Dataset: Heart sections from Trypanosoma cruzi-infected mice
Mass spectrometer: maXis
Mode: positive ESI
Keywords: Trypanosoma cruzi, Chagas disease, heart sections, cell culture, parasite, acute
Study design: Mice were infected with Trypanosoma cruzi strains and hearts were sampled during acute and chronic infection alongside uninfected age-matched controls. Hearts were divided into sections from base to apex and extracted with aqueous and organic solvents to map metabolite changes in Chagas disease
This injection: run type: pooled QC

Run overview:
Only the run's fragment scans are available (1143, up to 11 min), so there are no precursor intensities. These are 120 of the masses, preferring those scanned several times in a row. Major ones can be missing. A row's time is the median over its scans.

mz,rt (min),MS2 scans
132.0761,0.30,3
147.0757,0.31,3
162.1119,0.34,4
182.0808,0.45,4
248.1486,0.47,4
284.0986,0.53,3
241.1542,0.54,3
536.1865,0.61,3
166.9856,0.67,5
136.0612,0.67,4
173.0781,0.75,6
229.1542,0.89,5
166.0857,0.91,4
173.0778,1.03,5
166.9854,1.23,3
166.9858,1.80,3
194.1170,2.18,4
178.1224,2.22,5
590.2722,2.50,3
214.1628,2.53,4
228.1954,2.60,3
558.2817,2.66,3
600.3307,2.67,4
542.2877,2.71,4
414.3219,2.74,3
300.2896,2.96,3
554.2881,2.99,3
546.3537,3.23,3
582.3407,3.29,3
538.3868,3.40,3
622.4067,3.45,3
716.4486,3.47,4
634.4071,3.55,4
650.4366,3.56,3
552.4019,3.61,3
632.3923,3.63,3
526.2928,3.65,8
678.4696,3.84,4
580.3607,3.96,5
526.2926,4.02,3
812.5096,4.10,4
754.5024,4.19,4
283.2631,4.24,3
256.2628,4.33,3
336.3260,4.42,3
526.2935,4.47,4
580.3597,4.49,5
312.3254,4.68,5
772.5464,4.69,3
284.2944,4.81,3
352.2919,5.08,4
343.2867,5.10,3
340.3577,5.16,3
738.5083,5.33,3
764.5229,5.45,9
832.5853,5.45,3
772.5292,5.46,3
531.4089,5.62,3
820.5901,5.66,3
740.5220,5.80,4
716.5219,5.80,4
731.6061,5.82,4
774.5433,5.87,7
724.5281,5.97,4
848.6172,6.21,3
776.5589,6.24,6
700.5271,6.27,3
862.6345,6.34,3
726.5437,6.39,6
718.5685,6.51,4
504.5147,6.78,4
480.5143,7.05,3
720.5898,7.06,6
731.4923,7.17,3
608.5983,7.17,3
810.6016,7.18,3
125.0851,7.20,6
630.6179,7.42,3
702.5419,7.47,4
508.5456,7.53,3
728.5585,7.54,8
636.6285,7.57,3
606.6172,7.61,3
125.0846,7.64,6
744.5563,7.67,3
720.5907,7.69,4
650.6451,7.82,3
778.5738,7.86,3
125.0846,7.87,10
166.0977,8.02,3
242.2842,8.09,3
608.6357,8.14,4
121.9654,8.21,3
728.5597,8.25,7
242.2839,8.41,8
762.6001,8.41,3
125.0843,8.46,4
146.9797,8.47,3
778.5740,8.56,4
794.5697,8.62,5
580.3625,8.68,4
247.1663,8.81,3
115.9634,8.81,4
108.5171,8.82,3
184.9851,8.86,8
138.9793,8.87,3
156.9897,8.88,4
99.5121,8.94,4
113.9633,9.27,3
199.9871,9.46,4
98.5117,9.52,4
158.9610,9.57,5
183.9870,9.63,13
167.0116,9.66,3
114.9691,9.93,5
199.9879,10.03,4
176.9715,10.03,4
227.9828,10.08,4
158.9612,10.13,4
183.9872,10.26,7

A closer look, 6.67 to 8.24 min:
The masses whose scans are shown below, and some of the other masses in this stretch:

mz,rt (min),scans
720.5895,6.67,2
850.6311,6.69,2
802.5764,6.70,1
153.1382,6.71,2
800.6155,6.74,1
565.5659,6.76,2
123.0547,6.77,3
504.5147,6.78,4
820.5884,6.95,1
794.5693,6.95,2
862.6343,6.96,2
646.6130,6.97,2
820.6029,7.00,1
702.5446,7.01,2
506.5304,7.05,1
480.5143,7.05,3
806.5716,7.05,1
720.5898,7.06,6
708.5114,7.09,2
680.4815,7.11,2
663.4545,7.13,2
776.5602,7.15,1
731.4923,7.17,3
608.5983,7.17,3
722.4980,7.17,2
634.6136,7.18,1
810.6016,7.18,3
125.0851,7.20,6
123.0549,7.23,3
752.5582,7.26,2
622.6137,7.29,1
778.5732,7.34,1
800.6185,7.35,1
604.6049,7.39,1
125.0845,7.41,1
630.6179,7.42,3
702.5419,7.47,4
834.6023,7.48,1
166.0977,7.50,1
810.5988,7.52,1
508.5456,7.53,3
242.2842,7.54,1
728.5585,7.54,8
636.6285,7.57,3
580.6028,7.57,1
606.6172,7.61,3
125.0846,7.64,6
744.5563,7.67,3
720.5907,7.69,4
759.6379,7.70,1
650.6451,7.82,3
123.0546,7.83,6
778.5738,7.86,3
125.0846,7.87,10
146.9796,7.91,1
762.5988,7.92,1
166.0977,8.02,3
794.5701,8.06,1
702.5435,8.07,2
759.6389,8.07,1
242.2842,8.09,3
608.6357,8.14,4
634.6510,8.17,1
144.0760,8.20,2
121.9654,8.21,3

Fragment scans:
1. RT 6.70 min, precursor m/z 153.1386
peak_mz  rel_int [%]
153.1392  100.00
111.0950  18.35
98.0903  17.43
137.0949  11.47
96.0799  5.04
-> Best ion formula, uncertain: C9H17N2+.

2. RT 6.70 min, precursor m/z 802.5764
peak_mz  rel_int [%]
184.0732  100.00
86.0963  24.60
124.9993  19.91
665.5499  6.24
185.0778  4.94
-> Best ion formula, uncertain: C47H81NO7P+. Estimated probability 0.77. Class: Glycerophospholipids.
Peak assignments:
665.5499 C44H73O4+ (loss of C3H8NO3P)
86.0963 C5H12N+

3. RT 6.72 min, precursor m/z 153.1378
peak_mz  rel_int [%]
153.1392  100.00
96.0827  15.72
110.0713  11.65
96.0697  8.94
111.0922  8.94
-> Best ion formula, uncertain: C9H17N2+.

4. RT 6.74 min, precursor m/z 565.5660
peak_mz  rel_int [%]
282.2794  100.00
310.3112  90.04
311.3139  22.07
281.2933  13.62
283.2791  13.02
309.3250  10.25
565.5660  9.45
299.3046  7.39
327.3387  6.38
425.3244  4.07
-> Ion formula C36H73N2O2+; adduct and structure open. A better scan would help confirm this.

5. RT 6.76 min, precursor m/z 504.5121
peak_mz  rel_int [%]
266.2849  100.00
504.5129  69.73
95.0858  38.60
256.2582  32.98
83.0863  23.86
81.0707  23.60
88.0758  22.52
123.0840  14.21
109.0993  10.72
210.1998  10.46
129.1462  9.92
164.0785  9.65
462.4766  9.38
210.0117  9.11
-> Best ion formula, uncertain: C34H66NO+.

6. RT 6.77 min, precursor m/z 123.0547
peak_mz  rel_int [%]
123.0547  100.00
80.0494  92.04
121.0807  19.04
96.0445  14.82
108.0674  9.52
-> [M+H]+ of C6H6N2O; a weak lead is Isonicotinamide, NC(=O)c1ccncc1 or something close to it. Estimated probability 0.52.
Peak assignments:
123.0547 C6H7N2O+ precursor
96.0445 C5H6NO+ (loss of HCN)
80.0494 C5H6N+ (loss of HNCO)

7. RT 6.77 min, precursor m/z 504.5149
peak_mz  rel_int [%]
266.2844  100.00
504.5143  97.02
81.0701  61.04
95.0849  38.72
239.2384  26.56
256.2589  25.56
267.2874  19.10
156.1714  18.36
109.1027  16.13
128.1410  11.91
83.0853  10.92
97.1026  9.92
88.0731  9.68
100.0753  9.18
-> Best ion formula, uncertain: C34H66NO+. Estimated probability 0.58.
Peak assignments:
504.5143 C34H66NO+ precursor
266.2844 C18H36N+
100.0753 C5H10NO+
95.0849 C7H11+
83.0853 C6H11+
81.0701 C6H9+

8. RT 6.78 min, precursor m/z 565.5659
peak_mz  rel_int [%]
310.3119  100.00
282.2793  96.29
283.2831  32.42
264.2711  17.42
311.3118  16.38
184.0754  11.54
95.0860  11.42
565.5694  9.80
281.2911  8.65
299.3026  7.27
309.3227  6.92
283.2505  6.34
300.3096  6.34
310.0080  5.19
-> Ion formula C36H73N2O2+; adduct and structure open. A better scan would help confirm this.

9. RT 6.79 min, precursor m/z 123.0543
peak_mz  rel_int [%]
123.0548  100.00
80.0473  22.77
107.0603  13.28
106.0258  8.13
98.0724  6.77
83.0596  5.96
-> Best ion formula, uncertain: C6H7N2O+. A better scan would help confirm this.

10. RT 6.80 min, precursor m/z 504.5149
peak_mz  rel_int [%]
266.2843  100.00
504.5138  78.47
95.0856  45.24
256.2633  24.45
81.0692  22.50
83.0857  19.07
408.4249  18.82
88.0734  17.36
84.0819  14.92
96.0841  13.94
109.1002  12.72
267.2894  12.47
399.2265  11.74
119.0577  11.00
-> Best ion formula, uncertain: C34H66NO+. Estimated probability 0.58.
Peak assignments:
504.5138 C34H66NO+ precursor
266.2843 C18H36N+
256.2633 C16H34NO+
109.1002 C8H13+
95.0856 C7H11+
83.0857 C6H11+
81.0692 C6H9+

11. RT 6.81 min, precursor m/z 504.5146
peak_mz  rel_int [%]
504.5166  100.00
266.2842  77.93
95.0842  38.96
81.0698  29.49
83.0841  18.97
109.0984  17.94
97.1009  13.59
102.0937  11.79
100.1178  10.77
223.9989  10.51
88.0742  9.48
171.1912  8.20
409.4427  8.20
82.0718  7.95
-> Candidate ion formulas, none certain: C34H66NO+ 0.58. Assuming C34H66NO+: assigned ions: 266.2842 C18H36N+, 97.1009 C7H13+, 95.0842 C7H11+, 88.0742 C4H10NO+, 83.0841 C6H11+, 81.0698 C6H9+.

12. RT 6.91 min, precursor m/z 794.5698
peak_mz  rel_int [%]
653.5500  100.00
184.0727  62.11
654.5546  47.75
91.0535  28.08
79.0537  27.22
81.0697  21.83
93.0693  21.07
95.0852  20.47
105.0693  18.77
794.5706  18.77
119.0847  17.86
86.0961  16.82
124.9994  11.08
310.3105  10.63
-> Ion formula C45H81NO8P+; adduct and structure open. Estimated probability 0.97. Class: Glycerophospholipids. A better scan would help confirm this.
Peak assignments:
794.5706 C45H81NO8P+ precursor
653.5500 C43H73O4+ (loss of C2H8NO4P)
310.3105 C20H40NO+
119.0847 C9H11+
105.0693 C8H9+
95.0852 C7H11+
93.0693 C7H9+
91.0535 C7H7+
86.0961 C5H12N+
81.0697 C6H9+
79.0537 C6H7+

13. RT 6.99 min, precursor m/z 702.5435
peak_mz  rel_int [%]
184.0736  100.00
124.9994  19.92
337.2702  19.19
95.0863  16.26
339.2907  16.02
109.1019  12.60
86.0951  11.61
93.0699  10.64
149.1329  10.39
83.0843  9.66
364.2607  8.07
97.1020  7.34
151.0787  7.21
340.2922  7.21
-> Best ion formula, uncertain: C39H77NO7P+. Estimated probability 0.78. Class: Glycerophospholipids.
Peak assignments:
339.2907 C24H37N+•
337.2702 C21H37O3+
93.0699 C7H9+
86.0951 C5H12N+
83.0843 C6H11+

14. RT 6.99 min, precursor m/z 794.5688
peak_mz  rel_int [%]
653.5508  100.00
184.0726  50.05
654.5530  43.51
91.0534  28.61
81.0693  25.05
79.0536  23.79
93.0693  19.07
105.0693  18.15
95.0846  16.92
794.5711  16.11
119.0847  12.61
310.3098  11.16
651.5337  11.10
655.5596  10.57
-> Ion formula C45H81NO8P+; adduct and structure open. Estimated probability 0.97. Class: Glycerophospholipids. A better scan would help confirm this.
Peak assignments:
794.5711 C45H81NO8P+ precursor
655.5596 C43H75O4+ (loss of C2H6NO4P)
653.5508 C43H73O4+ (loss of C2H8NO4P)
310.3098 C20H40NO+
119.0847 C9H11+
105.0693 C8H9+
95.0846 C7H11+
93.0693 C7H9+
91.0534 C7H7+
81.0693 C6H9+
79.0536 C6H7+

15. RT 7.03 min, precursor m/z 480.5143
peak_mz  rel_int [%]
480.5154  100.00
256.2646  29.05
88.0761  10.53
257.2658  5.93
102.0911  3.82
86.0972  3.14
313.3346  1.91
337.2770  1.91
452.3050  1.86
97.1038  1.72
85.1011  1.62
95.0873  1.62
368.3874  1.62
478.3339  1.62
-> By mass alone: 88.0761 C4H10NO+, 86.0972 C5H12N+, 85.1011 C6H13+.

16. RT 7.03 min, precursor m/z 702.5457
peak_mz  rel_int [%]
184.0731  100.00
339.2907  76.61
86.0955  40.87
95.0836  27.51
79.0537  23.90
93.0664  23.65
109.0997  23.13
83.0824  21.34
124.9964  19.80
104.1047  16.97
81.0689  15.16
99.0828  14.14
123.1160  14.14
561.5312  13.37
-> Best ion formula, uncertain: C39H77NO7P+. Estimated probability 0.79. Class: Glycerophospholipids.
Peak assignments:
561.5312 C34H74O3P+ (loss of C5H3NO4)
339.2907 C24H37N+•
123.1160 C9H15+
109.0997 C8H13+
86.0955 C5H12N+
81.0689 C6H9+
79.0537 C6H7+

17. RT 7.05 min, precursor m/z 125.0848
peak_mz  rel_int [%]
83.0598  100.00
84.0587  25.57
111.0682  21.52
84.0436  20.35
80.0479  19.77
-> Unassigned.

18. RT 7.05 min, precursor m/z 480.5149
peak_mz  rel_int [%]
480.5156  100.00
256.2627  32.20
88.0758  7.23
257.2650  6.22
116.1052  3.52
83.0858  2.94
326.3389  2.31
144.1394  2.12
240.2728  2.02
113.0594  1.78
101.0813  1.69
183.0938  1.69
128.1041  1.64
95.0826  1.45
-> Candidate ion formulas, none certain: C32H66NO+ 0.74. The first would be C32H65NO as [M+H]+. Assuming C32H66NO+: fragment formulas: 326.3389 C21H44NO+, 256.2627 C16H34NO+, 116.1052 C6H14NO+, 88.0758 C4H10NO+, 83.0858 C6H11+.

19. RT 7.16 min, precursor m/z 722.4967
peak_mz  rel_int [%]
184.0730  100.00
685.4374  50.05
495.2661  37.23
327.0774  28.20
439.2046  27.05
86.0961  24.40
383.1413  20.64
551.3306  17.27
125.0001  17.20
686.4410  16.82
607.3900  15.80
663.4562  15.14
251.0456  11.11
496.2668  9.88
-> Likely the lipid PC 29:1;O2 (C37H72NO10P, [M+H]+). Estimated probability 0.85.
Peak assignments:
663.4562 C35H68O9P+ (loss of C2H5NO)
607.3900 C31H60O9P+ (loss of C6H13NO)
551.3306 C27H52O9P+ (loss of C10H21NO)
495.2661 C23H44O9P+
439.2046 C19H36O9P+
251.0456 C12H12O4P+
86.0961 C5H12N+

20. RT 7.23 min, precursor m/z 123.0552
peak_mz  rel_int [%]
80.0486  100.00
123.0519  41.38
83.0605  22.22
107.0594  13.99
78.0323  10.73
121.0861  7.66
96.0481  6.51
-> [M+H]+ of C6H6N2O, probably Nicotinamide, NC(=O)c1cccnc1. Estimated probability 0.86. Class: Pyridines and derivatives.
Peak assignments:
80.0486 C5H6N+ (loss of HNCO)
78.0323 C5H4N+ (loss of CH3NO)
Candidates for C6H6N2O [M+H]+, with the chance of each:
Nicotinamide, NC(=O)c1cccnc1: 0.86
something else: 0.14

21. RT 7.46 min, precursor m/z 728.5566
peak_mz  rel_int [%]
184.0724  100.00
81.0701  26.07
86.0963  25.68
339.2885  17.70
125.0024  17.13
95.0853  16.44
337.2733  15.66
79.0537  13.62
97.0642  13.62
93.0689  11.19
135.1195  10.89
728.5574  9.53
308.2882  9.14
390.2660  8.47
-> Best ion formula, uncertain: C41H79NO7P+. Estimated probability 0.88.
Peak assignments:
728.5574 C41H79NO7P+ precursor
339.2885 C21H39O3+
337.2733 C21H37O3+
97.0642 C6H9O+
95.0853 C7H11+
93.0689 C7H9+
86.0963 C5H12N+
81.0701 C6H9+
79.0537 C6H7+

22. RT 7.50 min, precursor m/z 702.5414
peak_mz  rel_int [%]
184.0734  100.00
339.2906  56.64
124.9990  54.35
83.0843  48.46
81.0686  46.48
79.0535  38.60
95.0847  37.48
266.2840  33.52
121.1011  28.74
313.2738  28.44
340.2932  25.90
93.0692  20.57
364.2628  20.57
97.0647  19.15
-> Best ion formula, uncertain: C39H77NO7P+. Estimated probability 0.74. Class: Glycerophospholipids.
Peak assignments:
364.2628 C25H34NO+
339.2906 C24H37N+•
313.2738 C19H37O3+
266.2840 C18H36N+
121.1011 C9H13+
97.0647 C6H9O+
95.0847 C7H11+
93.0692 C7H9+
83.0843 C6H11+
81.0686 C6H9+
79.0535 C6H7+

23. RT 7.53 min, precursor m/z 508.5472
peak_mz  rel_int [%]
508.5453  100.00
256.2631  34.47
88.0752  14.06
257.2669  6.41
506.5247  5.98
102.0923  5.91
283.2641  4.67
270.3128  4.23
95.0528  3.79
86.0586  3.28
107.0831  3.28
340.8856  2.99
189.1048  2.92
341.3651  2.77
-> Likely formula C34H69NO ([M+H]+, ion C34H70NO+). Estimated probability 0.74.
Peak assignments:
508.5453 C34H70NO+ precursor
270.3128 C18H40N+
256.2631 C16H34NO+
88.0752 C4H10NO+
86.0586 C4H8NO+
Candidates for C34H69NO [M+H]+, with the chance of each:
N-octadecylhexadecanamide, CCCCCCCCCCCCCCCCCCNC(=O)CCCCCCCCCCCCCCC: 0.47
something else: 0.53

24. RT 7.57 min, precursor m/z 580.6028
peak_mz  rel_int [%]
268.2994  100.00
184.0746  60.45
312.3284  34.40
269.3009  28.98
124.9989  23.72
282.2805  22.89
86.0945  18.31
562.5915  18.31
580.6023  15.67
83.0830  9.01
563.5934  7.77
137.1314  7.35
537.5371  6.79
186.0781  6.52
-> Neutral losses: H2O to 562.5915. By mass alone: 137.1314 C10H17+.

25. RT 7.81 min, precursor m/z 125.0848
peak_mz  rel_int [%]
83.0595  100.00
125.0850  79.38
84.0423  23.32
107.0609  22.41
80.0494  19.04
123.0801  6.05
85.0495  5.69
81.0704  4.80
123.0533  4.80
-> By mass alone: 80.0494 C5H6N+.

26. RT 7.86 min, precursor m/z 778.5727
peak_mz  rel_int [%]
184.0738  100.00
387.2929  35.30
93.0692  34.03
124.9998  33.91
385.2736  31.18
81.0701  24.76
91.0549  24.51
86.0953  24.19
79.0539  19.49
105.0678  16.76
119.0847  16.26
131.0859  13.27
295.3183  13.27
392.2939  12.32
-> Best ion formula, uncertain: C45H81NO7P+. Estimated probability 0.89. Class: Glycerophospholipids.
Peak assignments:
392.2939 C27H38NO+
385.2736 C25H37O3+
131.0859 C10H11+
119.0847 C9H11+
93.0692 C7H9+
91.0549 C7H7+
86.0953 C5H12N+
81.0701 C6H9+
79.0539 C6H7+

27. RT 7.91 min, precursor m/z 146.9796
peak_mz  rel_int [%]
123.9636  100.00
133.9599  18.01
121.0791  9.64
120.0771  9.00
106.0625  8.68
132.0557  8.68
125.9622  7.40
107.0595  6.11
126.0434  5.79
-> Likely inorganic or metal-containing ion. A better scan would help confirm this. Estimated probability 0.58.

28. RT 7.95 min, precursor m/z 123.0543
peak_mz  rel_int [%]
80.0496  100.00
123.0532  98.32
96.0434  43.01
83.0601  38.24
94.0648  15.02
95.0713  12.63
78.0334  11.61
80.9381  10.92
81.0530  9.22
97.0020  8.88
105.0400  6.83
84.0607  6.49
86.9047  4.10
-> [M+H]+ of C6H6N2O, probably Nicotinamide, NC(=O)c1cccnc1. Estimated probability 0.86. Class: Pyridines and derivatives.
Peak assignments:
123.0532 C6H7N2O+ precursor
96.0434 C5H6NO+ (loss of HCN)
80.0496 C5H6N+ (loss of HNCO)
78.0334 C5H4N+ (loss of CH3NO)
Candidates for C6H6N2O [M+H]+, with the chance of each:
Nicotinamide, NC(=O)c1cccnc1: 0.86
Isonicotinamide, NC(=O)c1ccncc1: 0.06
something else: 0.08

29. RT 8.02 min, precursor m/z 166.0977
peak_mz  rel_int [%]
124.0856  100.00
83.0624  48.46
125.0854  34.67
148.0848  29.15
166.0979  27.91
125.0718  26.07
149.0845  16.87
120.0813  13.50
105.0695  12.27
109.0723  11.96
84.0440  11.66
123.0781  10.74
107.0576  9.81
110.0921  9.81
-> Ion formula C8H12N3O+; adduct and structure open. A better scan would help confirm this.

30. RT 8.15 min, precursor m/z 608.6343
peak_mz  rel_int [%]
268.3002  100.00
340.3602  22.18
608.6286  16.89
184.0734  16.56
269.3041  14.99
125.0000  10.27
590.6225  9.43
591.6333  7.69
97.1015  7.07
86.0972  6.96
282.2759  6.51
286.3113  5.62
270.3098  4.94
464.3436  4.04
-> Likely formula C40H81NO2 ([M+H]+, ion C40H82NO2+). A better scan would help confirm this. Estimated probability 0.90.
Peak assignments:
608.6286 C40H82NO2+ precursor
590.6225 C40H80NO+ (loss of H2O)
282.2759 C18H36NO+
268.3002 C18H38N+
97.1015 C7H13+
Candidates for C40H81NO2 [M+H]+, with the chance of each:
N-[(2S,3R)-3-hydroxyoctadecan-2-yl]docosanamide, CCCCCCCCCCCCCCCCCCCCCC(=O)NC(C)C(O)CCCCCCCCCCCCCCC: 0.20
CCCCCCCCCCCCCCCCCCCCCC(=O)NC(CO)CCCCCCCCCCCCCCCC (in silico): 0.03
something else: 0.77

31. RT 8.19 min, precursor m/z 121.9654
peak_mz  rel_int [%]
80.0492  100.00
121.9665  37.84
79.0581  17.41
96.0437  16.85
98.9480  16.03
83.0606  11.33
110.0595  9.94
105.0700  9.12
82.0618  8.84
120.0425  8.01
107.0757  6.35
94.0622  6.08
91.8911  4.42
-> Likely inorganic or metal-containing ion. A better scan would help confirm this. Estimated probability 0.64.

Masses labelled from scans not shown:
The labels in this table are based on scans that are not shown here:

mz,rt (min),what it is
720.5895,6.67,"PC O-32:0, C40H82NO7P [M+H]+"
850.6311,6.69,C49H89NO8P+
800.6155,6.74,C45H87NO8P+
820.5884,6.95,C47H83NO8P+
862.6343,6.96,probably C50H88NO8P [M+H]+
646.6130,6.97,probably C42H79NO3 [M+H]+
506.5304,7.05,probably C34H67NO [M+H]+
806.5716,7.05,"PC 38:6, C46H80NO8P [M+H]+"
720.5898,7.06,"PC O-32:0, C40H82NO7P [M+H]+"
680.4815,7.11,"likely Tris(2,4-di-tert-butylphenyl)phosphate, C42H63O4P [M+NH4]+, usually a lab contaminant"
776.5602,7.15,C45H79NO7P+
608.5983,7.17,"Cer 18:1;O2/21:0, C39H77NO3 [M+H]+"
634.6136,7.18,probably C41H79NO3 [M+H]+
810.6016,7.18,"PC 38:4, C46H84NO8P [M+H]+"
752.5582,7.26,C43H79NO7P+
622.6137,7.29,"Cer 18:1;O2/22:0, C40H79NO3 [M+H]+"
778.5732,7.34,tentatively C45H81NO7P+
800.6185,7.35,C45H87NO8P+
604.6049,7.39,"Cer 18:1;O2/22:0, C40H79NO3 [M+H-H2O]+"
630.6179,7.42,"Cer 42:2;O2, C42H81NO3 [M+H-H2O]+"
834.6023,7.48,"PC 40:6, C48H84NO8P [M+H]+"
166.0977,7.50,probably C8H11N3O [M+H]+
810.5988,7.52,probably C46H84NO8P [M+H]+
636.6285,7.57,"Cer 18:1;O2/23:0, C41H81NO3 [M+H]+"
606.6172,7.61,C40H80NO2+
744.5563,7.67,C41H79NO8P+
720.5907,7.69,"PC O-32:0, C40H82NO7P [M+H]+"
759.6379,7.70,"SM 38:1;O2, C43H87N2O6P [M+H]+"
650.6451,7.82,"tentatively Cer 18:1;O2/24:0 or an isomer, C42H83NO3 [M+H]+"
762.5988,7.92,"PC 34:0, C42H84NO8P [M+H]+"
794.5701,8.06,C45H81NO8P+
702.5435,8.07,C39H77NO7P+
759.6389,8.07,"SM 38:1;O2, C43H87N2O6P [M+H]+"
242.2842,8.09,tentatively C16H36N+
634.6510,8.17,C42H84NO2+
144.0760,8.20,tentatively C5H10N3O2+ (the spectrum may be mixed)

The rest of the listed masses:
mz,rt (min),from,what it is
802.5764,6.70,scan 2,tentatively C47H81NO7P+
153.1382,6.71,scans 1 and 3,tentatively C9H17N2+
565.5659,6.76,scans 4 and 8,probably C36H73N2O2+
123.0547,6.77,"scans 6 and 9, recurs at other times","tentatively Isonicotinamide or an isomer, C6H6N2O [M+H]+ (perhaps background, or a peak's tail)"
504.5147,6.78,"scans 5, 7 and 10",tentatively C34H66NO+
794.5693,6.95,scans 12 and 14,probably C45H81NO8P+
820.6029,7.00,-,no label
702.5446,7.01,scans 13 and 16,tentatively C39H77NO7P+
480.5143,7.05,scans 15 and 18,no label
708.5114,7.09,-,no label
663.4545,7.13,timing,"probably [M+H]+ of the molecule that gives 680.4815 (likely Tris(2,4-di-tert-butylphenyl)phosphate), usually a lab contaminant"
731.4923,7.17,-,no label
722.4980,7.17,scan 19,"likely PC 29:1;O2, C37H72NO10P [M+H]+"
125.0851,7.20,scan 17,no label
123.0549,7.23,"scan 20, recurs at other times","likely Nicotinamide, C6H6N2O [M+H]+ (perhaps background, or a peak's tail)"
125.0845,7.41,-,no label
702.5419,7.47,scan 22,tentatively C39H77NO7P+
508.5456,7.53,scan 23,probably C34H69NO [M+H]+
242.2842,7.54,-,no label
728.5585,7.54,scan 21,tentatively C41H79NO7P+
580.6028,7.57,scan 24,no label
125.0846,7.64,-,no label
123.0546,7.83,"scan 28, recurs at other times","likely Nicotinamide, C6H6N2O [M+H]+ (perhaps background, or a peak's tail)"
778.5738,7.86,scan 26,tentatively C45H81NO7P+
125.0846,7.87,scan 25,no label
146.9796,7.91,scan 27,probably an inorganic or metal-containing ion
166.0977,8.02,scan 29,probably C8H12N3O+
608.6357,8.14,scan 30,probably C40H81NO2 [M+H]+
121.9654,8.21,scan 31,probably an inorganic or metal-containing ion

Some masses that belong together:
- At 7.11 min, 2 masses probably come from one molecule, likely Tris(2,4-di-tert-butylphenyl)phosphate (C42H63O4P), usually a lab contaminant: 680.4815 [M+NH4]+ and 663.4545 [M+H]+.